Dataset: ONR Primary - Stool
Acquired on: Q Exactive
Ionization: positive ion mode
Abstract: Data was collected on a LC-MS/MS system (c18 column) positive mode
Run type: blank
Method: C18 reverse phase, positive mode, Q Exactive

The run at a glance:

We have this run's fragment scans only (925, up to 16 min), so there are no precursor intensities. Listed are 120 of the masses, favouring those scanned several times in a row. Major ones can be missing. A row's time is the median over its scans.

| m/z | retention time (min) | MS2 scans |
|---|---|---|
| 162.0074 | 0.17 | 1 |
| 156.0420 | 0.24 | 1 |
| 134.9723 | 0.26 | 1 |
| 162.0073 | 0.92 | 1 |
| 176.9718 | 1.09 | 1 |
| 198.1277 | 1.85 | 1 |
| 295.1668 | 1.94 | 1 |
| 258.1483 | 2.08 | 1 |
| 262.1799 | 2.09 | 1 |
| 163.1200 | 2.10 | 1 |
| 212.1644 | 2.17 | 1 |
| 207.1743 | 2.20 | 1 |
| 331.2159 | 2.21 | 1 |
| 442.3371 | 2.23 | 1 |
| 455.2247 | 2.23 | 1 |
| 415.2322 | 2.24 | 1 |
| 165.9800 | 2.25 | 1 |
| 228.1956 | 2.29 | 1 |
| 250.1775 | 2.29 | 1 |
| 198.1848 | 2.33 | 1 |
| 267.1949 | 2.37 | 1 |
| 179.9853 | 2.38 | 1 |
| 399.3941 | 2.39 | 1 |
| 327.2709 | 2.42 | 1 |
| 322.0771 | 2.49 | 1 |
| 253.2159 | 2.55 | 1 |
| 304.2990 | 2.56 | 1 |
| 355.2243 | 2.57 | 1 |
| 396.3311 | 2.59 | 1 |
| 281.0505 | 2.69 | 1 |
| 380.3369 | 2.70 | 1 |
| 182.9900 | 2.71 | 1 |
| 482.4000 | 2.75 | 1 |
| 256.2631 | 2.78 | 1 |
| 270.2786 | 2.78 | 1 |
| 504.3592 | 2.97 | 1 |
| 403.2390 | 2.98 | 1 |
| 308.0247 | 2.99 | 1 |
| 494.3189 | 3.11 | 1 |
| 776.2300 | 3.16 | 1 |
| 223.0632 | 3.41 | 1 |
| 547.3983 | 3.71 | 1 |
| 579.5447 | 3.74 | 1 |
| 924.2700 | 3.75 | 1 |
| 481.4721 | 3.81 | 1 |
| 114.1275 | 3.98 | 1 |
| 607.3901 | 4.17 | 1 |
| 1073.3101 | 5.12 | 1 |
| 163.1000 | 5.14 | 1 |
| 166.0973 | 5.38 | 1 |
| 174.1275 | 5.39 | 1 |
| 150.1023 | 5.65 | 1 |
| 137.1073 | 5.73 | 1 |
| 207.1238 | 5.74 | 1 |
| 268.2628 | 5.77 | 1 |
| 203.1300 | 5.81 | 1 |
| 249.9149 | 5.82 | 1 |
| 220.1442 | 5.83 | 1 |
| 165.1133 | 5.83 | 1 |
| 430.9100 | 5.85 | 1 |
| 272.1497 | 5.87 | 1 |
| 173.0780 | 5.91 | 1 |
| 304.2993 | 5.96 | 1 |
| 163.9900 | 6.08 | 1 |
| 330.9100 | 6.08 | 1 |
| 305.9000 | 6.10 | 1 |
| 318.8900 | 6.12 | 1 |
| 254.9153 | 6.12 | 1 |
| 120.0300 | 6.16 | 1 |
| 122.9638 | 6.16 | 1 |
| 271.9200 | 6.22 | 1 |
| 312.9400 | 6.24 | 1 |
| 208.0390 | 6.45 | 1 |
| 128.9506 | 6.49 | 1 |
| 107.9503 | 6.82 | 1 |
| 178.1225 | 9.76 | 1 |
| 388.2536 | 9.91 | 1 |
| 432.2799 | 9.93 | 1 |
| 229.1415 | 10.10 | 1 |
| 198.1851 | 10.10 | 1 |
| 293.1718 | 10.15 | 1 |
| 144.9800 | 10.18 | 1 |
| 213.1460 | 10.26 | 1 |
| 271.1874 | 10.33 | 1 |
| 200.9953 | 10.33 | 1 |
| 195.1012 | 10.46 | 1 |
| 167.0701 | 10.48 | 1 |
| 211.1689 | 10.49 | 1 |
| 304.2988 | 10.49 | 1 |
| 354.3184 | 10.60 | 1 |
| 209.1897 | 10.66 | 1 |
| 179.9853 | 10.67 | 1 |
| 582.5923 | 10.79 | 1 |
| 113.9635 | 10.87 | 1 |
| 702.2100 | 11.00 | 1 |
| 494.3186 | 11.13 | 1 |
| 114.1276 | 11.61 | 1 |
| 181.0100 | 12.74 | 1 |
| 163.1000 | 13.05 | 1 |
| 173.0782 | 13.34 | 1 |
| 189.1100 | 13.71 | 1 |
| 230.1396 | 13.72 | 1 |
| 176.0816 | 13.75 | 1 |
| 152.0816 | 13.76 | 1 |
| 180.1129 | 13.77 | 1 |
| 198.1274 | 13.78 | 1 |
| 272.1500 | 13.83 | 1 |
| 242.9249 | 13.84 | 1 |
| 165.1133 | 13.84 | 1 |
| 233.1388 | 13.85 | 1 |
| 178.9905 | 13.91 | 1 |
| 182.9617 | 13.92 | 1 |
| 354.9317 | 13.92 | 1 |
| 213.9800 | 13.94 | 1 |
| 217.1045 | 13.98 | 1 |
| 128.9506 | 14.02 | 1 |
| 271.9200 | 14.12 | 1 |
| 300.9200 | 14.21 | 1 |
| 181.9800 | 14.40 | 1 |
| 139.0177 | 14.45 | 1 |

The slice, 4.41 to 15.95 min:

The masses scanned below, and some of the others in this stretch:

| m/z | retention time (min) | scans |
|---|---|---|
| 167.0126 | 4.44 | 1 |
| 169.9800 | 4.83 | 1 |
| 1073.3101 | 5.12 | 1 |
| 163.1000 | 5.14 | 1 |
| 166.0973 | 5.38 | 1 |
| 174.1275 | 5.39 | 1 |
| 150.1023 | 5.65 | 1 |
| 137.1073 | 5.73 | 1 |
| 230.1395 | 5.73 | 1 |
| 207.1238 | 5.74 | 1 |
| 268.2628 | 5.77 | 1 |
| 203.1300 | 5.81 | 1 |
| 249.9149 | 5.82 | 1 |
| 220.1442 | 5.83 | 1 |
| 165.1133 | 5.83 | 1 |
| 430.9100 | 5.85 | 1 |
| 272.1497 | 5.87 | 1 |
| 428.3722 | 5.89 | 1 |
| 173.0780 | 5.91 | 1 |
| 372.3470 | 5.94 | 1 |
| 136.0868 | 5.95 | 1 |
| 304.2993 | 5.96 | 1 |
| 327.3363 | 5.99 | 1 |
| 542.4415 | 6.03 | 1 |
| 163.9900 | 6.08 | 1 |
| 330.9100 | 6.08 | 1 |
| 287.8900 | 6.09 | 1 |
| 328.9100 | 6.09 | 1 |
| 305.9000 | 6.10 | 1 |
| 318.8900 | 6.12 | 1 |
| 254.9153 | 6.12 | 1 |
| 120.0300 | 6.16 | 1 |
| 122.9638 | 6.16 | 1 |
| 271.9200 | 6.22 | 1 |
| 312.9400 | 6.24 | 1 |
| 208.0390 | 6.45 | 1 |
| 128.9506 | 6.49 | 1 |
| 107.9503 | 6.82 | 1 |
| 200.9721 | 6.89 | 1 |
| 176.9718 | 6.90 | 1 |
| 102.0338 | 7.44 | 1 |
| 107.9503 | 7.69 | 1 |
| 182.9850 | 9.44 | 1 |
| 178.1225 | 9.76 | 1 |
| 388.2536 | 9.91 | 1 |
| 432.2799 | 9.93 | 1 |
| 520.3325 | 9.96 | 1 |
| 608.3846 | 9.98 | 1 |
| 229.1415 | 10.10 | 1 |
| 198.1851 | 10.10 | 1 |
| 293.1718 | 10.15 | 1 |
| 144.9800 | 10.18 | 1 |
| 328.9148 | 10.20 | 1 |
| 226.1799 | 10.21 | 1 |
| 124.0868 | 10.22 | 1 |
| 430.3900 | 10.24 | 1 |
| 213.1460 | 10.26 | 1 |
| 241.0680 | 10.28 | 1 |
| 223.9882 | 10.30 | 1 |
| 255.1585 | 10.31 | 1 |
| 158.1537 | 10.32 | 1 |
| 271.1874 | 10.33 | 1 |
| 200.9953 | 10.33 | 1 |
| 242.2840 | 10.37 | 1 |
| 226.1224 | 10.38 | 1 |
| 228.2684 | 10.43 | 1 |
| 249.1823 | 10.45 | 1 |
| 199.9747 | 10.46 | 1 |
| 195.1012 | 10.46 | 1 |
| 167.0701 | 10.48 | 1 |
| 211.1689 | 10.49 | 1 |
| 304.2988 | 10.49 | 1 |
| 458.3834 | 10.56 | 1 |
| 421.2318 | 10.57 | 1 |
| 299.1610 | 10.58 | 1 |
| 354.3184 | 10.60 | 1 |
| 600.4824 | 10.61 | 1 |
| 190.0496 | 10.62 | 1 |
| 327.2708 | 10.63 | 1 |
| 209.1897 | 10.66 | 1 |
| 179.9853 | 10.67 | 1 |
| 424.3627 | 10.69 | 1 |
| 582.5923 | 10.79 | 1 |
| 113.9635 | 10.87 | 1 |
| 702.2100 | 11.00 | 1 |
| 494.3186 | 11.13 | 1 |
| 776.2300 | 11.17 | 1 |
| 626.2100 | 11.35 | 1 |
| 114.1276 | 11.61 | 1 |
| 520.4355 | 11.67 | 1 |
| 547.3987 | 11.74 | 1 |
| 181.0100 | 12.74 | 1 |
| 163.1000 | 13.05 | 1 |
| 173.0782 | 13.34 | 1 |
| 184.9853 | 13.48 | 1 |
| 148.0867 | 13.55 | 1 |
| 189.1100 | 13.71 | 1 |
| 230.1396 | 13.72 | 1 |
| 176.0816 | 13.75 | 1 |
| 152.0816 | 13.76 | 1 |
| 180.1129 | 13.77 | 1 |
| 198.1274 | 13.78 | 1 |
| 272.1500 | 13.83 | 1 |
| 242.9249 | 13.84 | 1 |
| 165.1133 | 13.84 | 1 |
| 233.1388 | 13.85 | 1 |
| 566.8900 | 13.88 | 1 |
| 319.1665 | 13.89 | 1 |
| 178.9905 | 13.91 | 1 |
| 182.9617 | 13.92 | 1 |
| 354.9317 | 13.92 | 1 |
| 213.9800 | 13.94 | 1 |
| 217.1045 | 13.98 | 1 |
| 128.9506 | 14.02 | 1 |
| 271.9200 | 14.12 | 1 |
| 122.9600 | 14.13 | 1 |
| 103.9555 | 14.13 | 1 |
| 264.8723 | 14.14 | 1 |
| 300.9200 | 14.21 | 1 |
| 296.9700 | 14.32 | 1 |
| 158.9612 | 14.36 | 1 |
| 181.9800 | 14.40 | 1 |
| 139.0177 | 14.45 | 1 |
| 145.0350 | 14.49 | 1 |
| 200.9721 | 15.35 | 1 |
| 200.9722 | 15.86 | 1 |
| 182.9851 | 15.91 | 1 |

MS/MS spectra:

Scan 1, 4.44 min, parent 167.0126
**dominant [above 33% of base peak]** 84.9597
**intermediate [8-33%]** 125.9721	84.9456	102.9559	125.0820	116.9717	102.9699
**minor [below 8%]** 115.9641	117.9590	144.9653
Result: Reads as inorganic or metal-containing ion. Estimated probability 0.80.

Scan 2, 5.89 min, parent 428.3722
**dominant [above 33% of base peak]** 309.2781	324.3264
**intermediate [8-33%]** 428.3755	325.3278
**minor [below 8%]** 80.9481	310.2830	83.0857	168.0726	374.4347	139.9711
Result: Tentative formulas, best first: C25H50NO4+, score 0.79. Assuming C25H50NO4+: peaks explained: 324.3264 C21H42NO+, 309.2781 C20H37O2+, 83.0857 C6H11+. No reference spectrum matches.

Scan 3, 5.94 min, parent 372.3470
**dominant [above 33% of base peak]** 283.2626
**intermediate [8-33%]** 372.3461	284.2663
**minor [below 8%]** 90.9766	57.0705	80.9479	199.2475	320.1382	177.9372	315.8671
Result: Tentative formulas, best first: C22H46NO3+, score 0.76. Top candidate: [M+H]+ of C22H45NO3. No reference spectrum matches.

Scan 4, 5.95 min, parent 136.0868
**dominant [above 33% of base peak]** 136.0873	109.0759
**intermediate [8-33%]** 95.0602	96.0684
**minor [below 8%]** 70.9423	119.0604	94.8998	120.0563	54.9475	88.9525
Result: The ion is C7H10N3+. Estimated probability 1.00.
Peak formulas, by exact mass:
- 136.0873 precursor
- 120.0563 C6H6N3+ (loss of CH4)
- 119.0604 C7H7N2+ (loss of NH3)
- 109.0759 C6H9N2+ (loss of HCN)
- 95.0602 C5H7N2+ (loss of C2H3N)

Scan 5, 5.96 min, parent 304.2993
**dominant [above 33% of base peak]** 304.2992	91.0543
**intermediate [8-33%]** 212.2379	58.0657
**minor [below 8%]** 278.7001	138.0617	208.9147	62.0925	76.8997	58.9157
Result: Benzododecinium, CCCCCCCCCCCC[N+](C)(C)Cc1ccccc1 or a close isomer (C21H38N, [M]+). Estimated probability 0.94. Likely class: Benzene and substituted derivatives.
Peak formulas, by exact mass:
- 304.2992 precursor
- 212.2379 C14H30N+ (loss of C7H8)
- 91.0543 C7H7+
- 58.0657 C3H8N+
Ranked candidates for C21H38N [M]+:
- Benzododecinium, CCCCCCCCCCCC[N+](C)(C)Cc1ccccc1 0.47
- other 0.53

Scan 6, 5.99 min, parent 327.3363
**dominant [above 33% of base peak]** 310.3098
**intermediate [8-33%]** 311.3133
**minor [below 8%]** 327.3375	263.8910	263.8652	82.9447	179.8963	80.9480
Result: [M+H]+ of C20H42N2O; a weak lead is N-(2-aminoethyl)octadecanamide, CCCCCCCCCCCCCCCCCC(=O)NCCN or something close to it. Estimated probability 0.67.
Peak formulas, by exact mass:
- 327.3375 precursor
- 310.3098 C20H40NO+ (loss of NH3)

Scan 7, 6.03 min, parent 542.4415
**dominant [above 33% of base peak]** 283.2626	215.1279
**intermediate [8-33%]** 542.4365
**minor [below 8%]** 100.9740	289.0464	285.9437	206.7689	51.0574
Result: Tentative formulas, best first: C31H60NO6+, score 0.58. Assuming C31H60NO6+: peaks explained: 283.2626 C18H35O2+, 215.1279 C11H19O4+. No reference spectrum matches.

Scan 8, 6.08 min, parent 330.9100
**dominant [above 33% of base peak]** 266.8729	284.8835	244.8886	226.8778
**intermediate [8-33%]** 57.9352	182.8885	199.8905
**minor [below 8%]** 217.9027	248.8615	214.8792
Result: Reads as inorganic or metal-containing ion. Estimated probability 0.80.

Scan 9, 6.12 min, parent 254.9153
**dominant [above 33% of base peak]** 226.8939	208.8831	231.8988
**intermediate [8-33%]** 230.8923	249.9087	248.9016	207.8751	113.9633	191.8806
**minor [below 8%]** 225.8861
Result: Reads as inorganic or metal-containing ion. Estimated probability 0.80.

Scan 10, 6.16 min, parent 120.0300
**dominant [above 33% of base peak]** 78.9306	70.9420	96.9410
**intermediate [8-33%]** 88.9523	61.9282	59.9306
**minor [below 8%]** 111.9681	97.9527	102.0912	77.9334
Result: Reads as inorganic or metal-containing ion. Estimated probability 0.80.

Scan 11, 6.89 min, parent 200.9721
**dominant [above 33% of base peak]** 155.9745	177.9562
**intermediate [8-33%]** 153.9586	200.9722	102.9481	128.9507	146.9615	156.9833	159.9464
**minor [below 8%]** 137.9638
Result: Reads as inorganic or metal-containing ion. Estimated probability 0.80.

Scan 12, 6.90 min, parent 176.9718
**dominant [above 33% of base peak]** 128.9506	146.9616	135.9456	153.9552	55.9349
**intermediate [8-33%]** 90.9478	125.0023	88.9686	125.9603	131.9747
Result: Reads as inorganic or metal-containing ion. Estimated probability 0.80.

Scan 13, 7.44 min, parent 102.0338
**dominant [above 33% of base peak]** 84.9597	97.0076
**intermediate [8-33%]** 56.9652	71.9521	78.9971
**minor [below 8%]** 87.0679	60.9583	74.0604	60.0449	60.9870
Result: No formula scored well. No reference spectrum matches.

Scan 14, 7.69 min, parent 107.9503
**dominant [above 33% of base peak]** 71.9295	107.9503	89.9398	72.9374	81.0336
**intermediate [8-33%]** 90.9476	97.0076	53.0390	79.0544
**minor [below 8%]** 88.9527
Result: Reads as inorganic or metal-containing ion. Estimated probability 0.80.

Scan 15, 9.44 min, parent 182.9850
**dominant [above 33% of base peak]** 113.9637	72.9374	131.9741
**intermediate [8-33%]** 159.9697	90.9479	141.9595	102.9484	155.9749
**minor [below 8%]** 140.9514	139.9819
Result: Reads as inorganic or metal-containing ion. Estimated probability 0.80.

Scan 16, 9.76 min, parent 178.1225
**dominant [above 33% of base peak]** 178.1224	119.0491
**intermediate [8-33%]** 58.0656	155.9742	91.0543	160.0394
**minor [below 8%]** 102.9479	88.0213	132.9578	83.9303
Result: The ion is C11H16NO+. Estimated probability 1.00.
Peak formulas, by exact mass:
- 178.1224 precursor
- 119.0491 C8H7O+ (loss of C3H9N)
- 91.0543 C7H7+ (loss of C4H9NO)
- 58.0656 C3H8N+ (loss of C8H8O)
Ranked candidates for C11H16NO [M]+:
- trimethyl(phenacyl)azanium, C[N+](C)(C)CC(=O)c1ccccc1 0.23
- (3-formylphenyl)methyl-trimethylazanium, C[N+](C)(C)Cc1cccc(C=O)c1 0.18
- (2-formylphenyl)methyl-trimethylazanium, C[N+](C)(C)Cc1ccccc1C=O 0.17
- (4-formylphenyl)methyl-trimethylazanium, C[N+](C)(C)Cc1ccc(C=O)cc1 0.04
- other 0.38

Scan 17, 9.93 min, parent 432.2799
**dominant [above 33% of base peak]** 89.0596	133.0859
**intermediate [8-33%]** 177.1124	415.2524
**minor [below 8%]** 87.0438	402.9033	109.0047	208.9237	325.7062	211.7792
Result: Nonaethylene glycol, OCCOCCOCCOCCOCCOCCOCCOCCOCCO or a close isomer (C18H38O10, [M+NH4]+). Estimated probability 0.93. Likely class: Organooxygen compounds.
Peak formulas, by exact mass:
- 415.2524 C18H39O10+ (loss of NH3)
- 177.1124 C8H17O4+
- 133.0859 C6H13O3+
- 89.0596 C4H9O2+
Ranked candidates for C18H38O10 [M+NH4]+:
- Nonaethylene glycol, OCCOCCOCCOCCOCCOCCOCCOCCOCCO 0.43
- other 0.57

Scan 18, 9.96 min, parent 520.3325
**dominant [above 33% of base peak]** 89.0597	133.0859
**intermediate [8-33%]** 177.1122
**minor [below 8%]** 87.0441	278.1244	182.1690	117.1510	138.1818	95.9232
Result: undecaethylene glycol, OCCOCCOCCOCCOCCOCCOCCOCCOCCOCCOCCO or a close isomer (C22H46O12, [M+NH4]+). Estimated probability 0.95. Likely class: Organooxygen compounds.
Peak formulas, by exact mass:
- 177.1122 C8H17O4+
- 133.0859 C6H13O3+
- 89.0597 C4H9O2+
- 87.0441 C4H7O2+
Ranked candidates for C22H46O12 [M+NH4]+:
- undecaethylene glycol, OCCOCCOCCOCCOCCOCCOCCOCCOCCOCCOCCO 0.47
- other 0.53

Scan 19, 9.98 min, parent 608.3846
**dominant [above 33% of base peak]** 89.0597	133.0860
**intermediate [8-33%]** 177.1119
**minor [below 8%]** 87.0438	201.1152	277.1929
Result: HO-PEG13-OH, OCCOCCOCCOCCOCCOCCOCCOCCOCCOCCOCCOCCOCCO or a close isomer (C26H54O14, [M+NH4]+). Estimated probability 0.97. Likely class: Organooxygen compounds.
Peak formulas, by exact mass:
- 177.1119 C8H17O4+
- 133.0860 C6H13O3+
- 89.0597 C4H9O2+
- 87.0438 C4H7O2+
Ranked candidates for C26H54O14 [M+NH4]+:
- HO-PEG13-OH, OCCOCCOCCOCCOCCOCCOCCOCCOCCOCCOCCOCCOCCO 0.48
- other 0.52

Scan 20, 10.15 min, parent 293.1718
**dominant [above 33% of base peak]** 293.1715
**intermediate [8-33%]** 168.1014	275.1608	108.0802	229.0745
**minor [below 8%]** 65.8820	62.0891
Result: Mass differences fit H2O to 275.1608. Tentative formulas, best first: C12H25N2O6+, score 0.10. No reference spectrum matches.

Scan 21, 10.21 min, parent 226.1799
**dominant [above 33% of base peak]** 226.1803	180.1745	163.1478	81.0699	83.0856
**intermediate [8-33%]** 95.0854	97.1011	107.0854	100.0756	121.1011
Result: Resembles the [M+H-H2O]+ spectrum of FA 13:1;O2 (m/z 227.1642); the precursor differs by +HN -O. That gives C13H24NO2+. Most simply O replaced by NH (such as acid to amide), position undetermined. The formula is firmer than the structure.
Peak formulas, by exact mass:
- 226.1803 precursor
- 180.1745 C12H22N+ (loss of CH2O2)
- 163.1478 C12H19+ (loss of CH5NO2)
- 121.1011 C9H13+ (loss of C4H11NO2)
- 107.0854 C8H11+ (loss of C5H13NO2)
- 100.0756 C5H10NO+ (loss of C8H14O)
- 97.1011 C7H13+ (loss of C6H11NO2)
- 95.0854 C7H11+ (loss of C6H13NO2)
- 83.0856 C6H11+ (loss of C7H13NO2)
- 81.0699 C6H9+ (loss of C7H15NO2)

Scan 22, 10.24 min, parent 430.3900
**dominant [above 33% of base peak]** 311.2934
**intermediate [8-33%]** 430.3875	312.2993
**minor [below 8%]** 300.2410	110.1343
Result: Best ion formula, uncertain: C25H52NO4+. Estimated probability 0.62.
Peak formulas, by exact mass:
- 430.3875 precursor
- 311.2934 C20H39O2+ (loss of C5H13NO2)

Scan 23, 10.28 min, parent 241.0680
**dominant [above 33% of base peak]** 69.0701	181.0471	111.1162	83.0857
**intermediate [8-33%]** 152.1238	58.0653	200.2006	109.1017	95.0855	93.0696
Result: Ion C9H14NaO6+, likely [M+Na]+ of C9H14O6; structure open. Estimated probability 0.74.
Peak formulas, by exact mass:
- 181.0471 C7H10NaO4+ (loss of C2H4O2)
- 95.0855 C7H11+ (loss of C2H3NaO6)
- 93.0696 C7H9+ (loss of C2H5NaO6)
- 83.0857 C6H11+ (loss of C3H3NaO6)
- 69.0701 C5H9+ (loss of C4H5NaO6)

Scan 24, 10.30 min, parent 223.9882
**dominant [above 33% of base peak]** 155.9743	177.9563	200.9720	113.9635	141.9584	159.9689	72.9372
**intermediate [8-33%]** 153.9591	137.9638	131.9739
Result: Reads as inorganic or metal-containing ion. Estimated probability 0.80.

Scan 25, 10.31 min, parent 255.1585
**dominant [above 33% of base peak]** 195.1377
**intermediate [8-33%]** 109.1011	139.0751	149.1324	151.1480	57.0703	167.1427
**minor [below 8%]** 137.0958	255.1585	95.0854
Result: The ion is C14H23O4+. Estimated probability 0.99.
Peak formulas, by exact mass:
- 255.1585 precursor
- 195.1377 C12H19O2+ (loss of C2H4O2)
- 167.1427 C11H19O+ (loss of C3H4O3)
- 151.1480 C11H19+ (loss of C3H4O4)
- 149.1324 C11H17+ (loss of C3H6O4)
- 139.0751 C8H11O2+ (loss of C6H12O2)
- 137.0958 C9H13O+ (loss of C5H10O3)
- 109.1011 C8H13+ (loss of C6H10O4)
- 95.0854 C7H11+ (loss of C7H12O4)
- 57.0703 C4H9+ (loss of C10H14O4)

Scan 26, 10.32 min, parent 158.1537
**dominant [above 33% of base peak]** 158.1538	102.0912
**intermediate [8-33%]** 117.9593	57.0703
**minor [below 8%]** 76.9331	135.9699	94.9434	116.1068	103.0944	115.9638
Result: Ion C9H20NO+, likely [M+H]+ of C9H19NO; structure open. Estimated probability 0.91.
Peak formulas, by exact mass:
- 158.1538 precursor
- 102.0912 C5H12NO+ (loss of C4H8)
- 57.0703 C4H9+ (loss of C5H11NO)

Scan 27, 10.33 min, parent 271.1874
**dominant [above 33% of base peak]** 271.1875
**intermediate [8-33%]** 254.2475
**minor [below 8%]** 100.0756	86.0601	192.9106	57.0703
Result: No formula scored well. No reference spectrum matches.

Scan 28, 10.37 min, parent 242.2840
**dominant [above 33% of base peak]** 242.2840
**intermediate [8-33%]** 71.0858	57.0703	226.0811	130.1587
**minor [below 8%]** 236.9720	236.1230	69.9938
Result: The ion is C16H36N+. Estimated probability 1.00. Likely class: Organonitrogen compounds.
Peak formulas, by exact mass:
- 242.2840 precursor
- 130.1587 C8H20N+ (loss of C8H16)
- 71.0858 C5H11+ (loss of C11H25N)
- 57.0703 C4H9+ (loss of C12H27N)

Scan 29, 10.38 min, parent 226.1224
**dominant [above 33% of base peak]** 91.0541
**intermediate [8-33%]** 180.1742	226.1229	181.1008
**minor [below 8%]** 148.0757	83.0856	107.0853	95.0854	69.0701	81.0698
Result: The ion is C15H16NO+. Estimated probability 1.00.
Peak formulas, by exact mass:
- 226.1229 precursor
- 181.1008 C14H13+ (loss of CH3NO)
- 148.0757 C9H10NO+ (loss of C6H6)
- 91.0541 C7H7+ (loss of C8H9NO)
- 83.0856 C6H11+ (loss of C9H5NO)

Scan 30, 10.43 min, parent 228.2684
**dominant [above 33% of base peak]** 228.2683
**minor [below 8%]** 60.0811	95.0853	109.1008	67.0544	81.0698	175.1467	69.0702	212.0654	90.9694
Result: The ion is C15H34N+.

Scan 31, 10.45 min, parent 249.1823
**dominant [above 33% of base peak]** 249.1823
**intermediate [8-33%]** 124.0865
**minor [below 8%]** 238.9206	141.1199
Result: The ion is C14H26NaO2+. Another ion of the same compound would help confirm this.

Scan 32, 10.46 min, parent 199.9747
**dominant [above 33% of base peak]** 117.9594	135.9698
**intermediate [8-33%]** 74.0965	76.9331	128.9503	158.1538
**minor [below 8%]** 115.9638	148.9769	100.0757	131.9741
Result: Reads as inorganic or metal-containing ion. Estimated probability 0.80.

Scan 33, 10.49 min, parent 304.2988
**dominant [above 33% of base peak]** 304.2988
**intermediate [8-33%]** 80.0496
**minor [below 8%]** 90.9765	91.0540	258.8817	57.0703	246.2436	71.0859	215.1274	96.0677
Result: Likely Cetylpyridinium, CCCCCCCCCCCCCCCC[n+]1ccccc1 or a close isomer (C21H38N, [M]+). Estimated probability 0.89.
Peak formulas, by exact mass:
- 304.2988 precursor
- 91.0540 C7H7+
- 80.0496 C5H6N+
- 71.0859 C5H11+
- 57.0703 C4H9+

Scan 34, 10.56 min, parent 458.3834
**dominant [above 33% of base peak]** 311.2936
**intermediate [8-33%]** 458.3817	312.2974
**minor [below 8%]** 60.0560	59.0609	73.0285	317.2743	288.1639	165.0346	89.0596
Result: Tentative formulas, best first: C26H52NO5+, score 0.79. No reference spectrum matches.

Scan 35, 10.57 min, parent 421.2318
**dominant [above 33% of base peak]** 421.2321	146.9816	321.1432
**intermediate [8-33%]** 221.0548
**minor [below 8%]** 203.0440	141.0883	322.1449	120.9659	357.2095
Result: Ion C18H39NaO7P+, likely [M+Na]+ of C18H39O7P; structure open. Estimated probability 1.00. Likely class: Organic phosphoric acids and derivatives.
Peak formulas, by exact mass:
- 421.2321 precursor
- 321.1432 C12H27NaO6P+ (loss of C6H12O)
- 221.0548 C6H15NaO5P+
- 203.0440 C6H13NaO4P+
- 146.9816 C2H5NaO4P+
- 141.0883 C6H14NaO2+

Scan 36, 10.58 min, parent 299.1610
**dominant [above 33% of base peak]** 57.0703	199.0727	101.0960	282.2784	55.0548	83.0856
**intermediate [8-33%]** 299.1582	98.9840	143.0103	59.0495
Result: [M+H]+ of Bis(2-butoxyethyl) hydrogen phosphate (C12H27O6P); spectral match. CCCCOCCOP(=O)(O)OCCOCCCC No standard was run, so an isomer is possible.
Peak formulas, by exact mass:
- 299.1582 precursor
- 199.0727 C6H16O5P+ from *OP(=O)(O)OCCOCCCC
- 143.0103 C2H8O5P+ (loss of C10H20O)
- 101.0960 C6H13O+ from *CCOCCCC
- 98.9840 H4O4P+
- 83.0856 C6H11+
- 59.0495 C3H7O+
- 57.0703 C4H9+ from *CCCC
- 55.0548 C4H7+

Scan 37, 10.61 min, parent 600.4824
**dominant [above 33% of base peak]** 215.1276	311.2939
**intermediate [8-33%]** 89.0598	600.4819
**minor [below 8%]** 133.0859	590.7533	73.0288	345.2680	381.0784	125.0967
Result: Tentative formulas, best first: C34H66NO7+, score 0.86. Assuming C34H66NO7+: assigned ions: 311.2939 C20H39O2+, 215.1276 C11H19O4+, 125.0967 C8H13O+, 73.0288 C3H5O2+. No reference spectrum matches.

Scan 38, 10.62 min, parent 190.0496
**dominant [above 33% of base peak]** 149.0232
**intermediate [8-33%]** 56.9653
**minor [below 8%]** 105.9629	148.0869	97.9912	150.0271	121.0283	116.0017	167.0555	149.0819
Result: The ion is C10H8NO3+. This scan alone may not settle the call. Estimated probability 0.97.
Peak formulas, by exact mass:
- 149.0232 C8H5O3+ (loss of C2H3N)
- 121.0283 C7H5O2+ (loss of C3H3NO)

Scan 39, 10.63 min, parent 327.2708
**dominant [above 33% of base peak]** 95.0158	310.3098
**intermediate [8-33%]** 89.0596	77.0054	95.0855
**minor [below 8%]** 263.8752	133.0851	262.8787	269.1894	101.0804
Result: No formula scored well. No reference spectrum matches.

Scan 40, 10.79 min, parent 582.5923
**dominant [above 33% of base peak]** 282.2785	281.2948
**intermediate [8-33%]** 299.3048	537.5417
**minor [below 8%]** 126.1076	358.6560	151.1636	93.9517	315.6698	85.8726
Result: [M+NH4]+ of C36H72N2O2; a weak lead is N-[2-(hexadecanoylamino)ethyl]octadecanamide, CCCCCCCCCCCCCCCCCC(=O)NCCNC(=O)CCCCCCCCCCCCCCC or something close to it. Estimated probability 0.63.
Peak formulas, by exact mass:
- 299.3048 C18H39N2O+
- 282.2785 C18H36NO+
- 281.2948 C18H37N2+

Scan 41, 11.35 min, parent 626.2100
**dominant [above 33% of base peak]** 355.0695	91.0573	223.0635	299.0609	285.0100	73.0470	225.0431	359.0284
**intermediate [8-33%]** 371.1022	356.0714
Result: Reads as siloxane background ion. Estimated probability 0.95.

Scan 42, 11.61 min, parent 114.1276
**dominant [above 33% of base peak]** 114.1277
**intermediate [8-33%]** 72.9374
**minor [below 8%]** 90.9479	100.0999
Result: The ion is C7H16N+.

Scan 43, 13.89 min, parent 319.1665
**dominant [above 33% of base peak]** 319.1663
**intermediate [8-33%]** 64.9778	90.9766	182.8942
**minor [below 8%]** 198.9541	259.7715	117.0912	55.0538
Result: No formula scored well. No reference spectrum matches.

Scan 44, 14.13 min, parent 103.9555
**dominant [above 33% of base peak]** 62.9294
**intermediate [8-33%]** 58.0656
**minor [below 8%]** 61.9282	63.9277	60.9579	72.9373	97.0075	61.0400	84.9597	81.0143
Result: Reads as inorganic or metal-containing ion. Estimated probability 0.80.

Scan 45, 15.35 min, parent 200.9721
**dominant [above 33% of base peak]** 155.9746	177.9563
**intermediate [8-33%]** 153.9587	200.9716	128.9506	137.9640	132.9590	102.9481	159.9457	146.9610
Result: Reads as inorganic or metal-containing ion. Estimated probability 0.80.

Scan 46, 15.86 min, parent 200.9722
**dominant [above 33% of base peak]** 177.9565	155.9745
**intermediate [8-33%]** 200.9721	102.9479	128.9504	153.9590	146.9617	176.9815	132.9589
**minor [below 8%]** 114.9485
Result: Reads as inorganic or metal-containing ion. Estimated probability 0.80.

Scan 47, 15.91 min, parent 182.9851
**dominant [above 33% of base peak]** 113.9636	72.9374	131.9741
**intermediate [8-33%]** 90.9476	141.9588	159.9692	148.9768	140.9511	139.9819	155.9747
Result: Reads as inorganic or metal-containing ion. Estimated probability 0.80.

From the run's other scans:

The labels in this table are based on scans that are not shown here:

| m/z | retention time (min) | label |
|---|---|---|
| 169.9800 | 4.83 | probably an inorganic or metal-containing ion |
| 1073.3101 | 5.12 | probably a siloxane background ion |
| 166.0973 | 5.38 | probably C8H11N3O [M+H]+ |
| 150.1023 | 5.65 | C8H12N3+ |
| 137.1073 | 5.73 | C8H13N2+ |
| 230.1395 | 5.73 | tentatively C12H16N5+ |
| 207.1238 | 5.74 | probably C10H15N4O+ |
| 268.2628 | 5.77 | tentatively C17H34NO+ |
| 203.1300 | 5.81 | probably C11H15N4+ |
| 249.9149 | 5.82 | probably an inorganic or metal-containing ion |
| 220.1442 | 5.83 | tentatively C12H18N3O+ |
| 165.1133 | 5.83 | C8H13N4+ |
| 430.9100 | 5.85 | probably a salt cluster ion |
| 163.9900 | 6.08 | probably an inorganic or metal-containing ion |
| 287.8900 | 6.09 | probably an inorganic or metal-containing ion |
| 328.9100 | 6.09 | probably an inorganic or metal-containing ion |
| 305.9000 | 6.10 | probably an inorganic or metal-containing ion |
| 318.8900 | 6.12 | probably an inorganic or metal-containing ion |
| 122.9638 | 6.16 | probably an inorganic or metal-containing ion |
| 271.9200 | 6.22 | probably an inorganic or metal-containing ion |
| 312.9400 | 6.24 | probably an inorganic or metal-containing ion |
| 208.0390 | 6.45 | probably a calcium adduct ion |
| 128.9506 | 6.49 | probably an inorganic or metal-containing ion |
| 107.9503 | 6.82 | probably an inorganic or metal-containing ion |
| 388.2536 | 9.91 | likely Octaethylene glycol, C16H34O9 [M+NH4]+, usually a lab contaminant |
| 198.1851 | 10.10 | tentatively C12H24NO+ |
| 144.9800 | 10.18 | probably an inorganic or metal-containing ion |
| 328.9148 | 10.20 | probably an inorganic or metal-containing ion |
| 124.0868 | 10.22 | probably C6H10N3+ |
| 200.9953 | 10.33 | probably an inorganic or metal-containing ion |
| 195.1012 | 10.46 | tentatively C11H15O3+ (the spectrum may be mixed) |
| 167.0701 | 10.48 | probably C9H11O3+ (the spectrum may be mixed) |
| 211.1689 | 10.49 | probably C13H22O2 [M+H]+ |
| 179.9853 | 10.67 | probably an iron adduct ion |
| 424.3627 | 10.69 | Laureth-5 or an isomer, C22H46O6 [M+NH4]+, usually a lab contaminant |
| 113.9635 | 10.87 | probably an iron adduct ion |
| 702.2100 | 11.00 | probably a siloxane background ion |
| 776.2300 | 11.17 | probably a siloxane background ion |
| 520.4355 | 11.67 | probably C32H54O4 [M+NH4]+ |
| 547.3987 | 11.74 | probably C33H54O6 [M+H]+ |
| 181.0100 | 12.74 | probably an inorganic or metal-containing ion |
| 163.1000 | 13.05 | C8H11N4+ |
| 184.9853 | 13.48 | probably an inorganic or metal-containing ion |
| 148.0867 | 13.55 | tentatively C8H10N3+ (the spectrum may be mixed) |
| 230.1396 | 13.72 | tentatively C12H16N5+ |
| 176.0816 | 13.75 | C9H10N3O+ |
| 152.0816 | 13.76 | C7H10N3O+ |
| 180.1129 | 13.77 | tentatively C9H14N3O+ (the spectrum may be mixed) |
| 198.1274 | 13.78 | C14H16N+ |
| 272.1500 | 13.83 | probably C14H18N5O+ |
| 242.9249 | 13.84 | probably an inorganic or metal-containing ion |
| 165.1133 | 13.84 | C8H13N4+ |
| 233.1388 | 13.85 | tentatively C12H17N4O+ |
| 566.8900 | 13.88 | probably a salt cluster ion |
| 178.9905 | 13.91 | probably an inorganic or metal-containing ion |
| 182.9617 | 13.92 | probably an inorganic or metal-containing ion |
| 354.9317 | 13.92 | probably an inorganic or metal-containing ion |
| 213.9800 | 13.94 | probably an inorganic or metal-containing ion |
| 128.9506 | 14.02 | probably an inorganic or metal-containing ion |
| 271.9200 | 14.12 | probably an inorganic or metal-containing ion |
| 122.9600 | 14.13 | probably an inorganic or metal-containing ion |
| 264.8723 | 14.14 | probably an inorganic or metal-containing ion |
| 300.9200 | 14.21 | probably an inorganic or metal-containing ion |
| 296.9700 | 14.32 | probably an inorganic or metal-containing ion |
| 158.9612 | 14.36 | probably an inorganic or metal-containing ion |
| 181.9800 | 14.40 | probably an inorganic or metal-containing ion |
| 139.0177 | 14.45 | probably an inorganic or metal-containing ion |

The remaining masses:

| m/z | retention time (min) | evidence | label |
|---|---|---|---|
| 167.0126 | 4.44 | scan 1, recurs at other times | probably an inorganic or metal-containing ion (perhaps background, or a peak's tail) |
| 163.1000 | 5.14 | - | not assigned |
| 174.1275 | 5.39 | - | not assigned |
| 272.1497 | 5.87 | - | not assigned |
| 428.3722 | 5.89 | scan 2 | not assigned |
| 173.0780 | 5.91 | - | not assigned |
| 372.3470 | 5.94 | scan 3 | not assigned |
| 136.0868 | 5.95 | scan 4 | C7H10N3+ |
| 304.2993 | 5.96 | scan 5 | Benzododecinium or an isomer, C21H38N [M]+, usually a lab contaminant |
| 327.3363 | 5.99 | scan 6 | tentatively N-(2-aminoethyl)octadecanamide or an isomer, C20H42N2O [M+H]+, usually a lab contaminant |
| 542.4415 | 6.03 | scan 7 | not assigned |
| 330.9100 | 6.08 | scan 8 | probably an inorganic or metal-containing ion |
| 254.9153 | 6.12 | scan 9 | probably an inorganic or metal-containing ion |
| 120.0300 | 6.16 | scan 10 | probably an inorganic or metal-containing ion |
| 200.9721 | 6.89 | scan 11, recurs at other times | probably an inorganic or metal-containing ion (perhaps background, or a peak's tail) |
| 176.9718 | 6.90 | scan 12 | probably an inorganic or metal-containing ion |
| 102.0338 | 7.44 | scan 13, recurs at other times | not assigned (perhaps background, or a peak's tail) |
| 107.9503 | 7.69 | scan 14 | probably an inorganic or metal-containing ion |
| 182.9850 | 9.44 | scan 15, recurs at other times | probably an inorganic or metal-containing ion (perhaps background, or a peak's tail) |
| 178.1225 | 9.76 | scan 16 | C11H16NO+ |
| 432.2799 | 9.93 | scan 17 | Nonaethylene glycol or an isomer, C18H38O10 [M+NH4]+, usually a lab contaminant |
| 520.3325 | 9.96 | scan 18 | undecaethylene glycol or an isomer, C22H46O12 [M+NH4]+, usually a lab contaminant |
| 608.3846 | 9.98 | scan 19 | HO-PEG13-OH or an isomer, C26H54O14 [M+NH4]+, usually a lab contaminant |
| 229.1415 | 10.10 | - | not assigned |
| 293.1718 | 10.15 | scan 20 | not assigned |
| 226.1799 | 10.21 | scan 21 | C13H24NO2+ |
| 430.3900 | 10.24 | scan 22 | tentatively C25H52NO4+ |
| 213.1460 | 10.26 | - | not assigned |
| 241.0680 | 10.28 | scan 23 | probably C9H14O6 [M+Na]+ |
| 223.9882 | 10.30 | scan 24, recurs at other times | probably an inorganic or metal-containing ion (perhaps background, or a peak's tail) |
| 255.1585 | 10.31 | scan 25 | C14H23O4+ |
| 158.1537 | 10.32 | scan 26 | probably C9H19NO [M+H]+ |
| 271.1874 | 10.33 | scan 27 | not assigned |
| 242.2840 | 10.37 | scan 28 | C16H36N+ |
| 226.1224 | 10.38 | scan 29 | C15H16NO+ |
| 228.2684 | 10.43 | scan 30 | probably C15H34N+ |
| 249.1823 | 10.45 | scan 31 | probably C14H26NaO2+ |
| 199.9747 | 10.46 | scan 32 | probably an inorganic or metal-containing ion |
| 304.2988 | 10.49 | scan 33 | likely Cetylpyridinium or an isomer, C21H38N [M]+, usually a lab contaminant |
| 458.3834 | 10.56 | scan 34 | not assigned |
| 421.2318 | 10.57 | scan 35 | probably C18H39O7P [M+Na]+ |
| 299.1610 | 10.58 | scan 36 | putatively Bis(2-butoxyethyl) hydrogen phosphate, C12H27O6P [M+H]+, usually a lab contaminant |
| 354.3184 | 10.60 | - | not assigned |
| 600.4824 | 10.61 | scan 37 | not assigned |
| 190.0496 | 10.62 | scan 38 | probably C10H8NO3+ |
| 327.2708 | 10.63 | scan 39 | not assigned |
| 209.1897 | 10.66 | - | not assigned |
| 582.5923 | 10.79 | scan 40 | tentatively N-[2-(hexadecanoylamino)ethyl]octadecanamide or an isomer, C36H72N2O2 [M+NH4]+, usually a lab contaminant |
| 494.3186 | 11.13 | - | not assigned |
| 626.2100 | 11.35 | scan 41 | probably a siloxane background ion |
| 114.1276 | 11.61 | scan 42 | probably C7H16N+ |
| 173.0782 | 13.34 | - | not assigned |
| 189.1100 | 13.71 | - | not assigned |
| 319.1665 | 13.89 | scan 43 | not assigned |
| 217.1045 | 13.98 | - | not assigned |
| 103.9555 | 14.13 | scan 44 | probably an inorganic or metal-containing ion |
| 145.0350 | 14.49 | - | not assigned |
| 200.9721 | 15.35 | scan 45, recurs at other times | probably an inorganic or metal-containing ion (perhaps background, or a peak's tail) |
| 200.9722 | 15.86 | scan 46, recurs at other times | probably an inorganic or metal-containing ion (perhaps background, or a peak's tail) |
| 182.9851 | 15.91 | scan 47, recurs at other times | probably an inorganic or metal-containing ion (perhaps background, or a peak's tail) |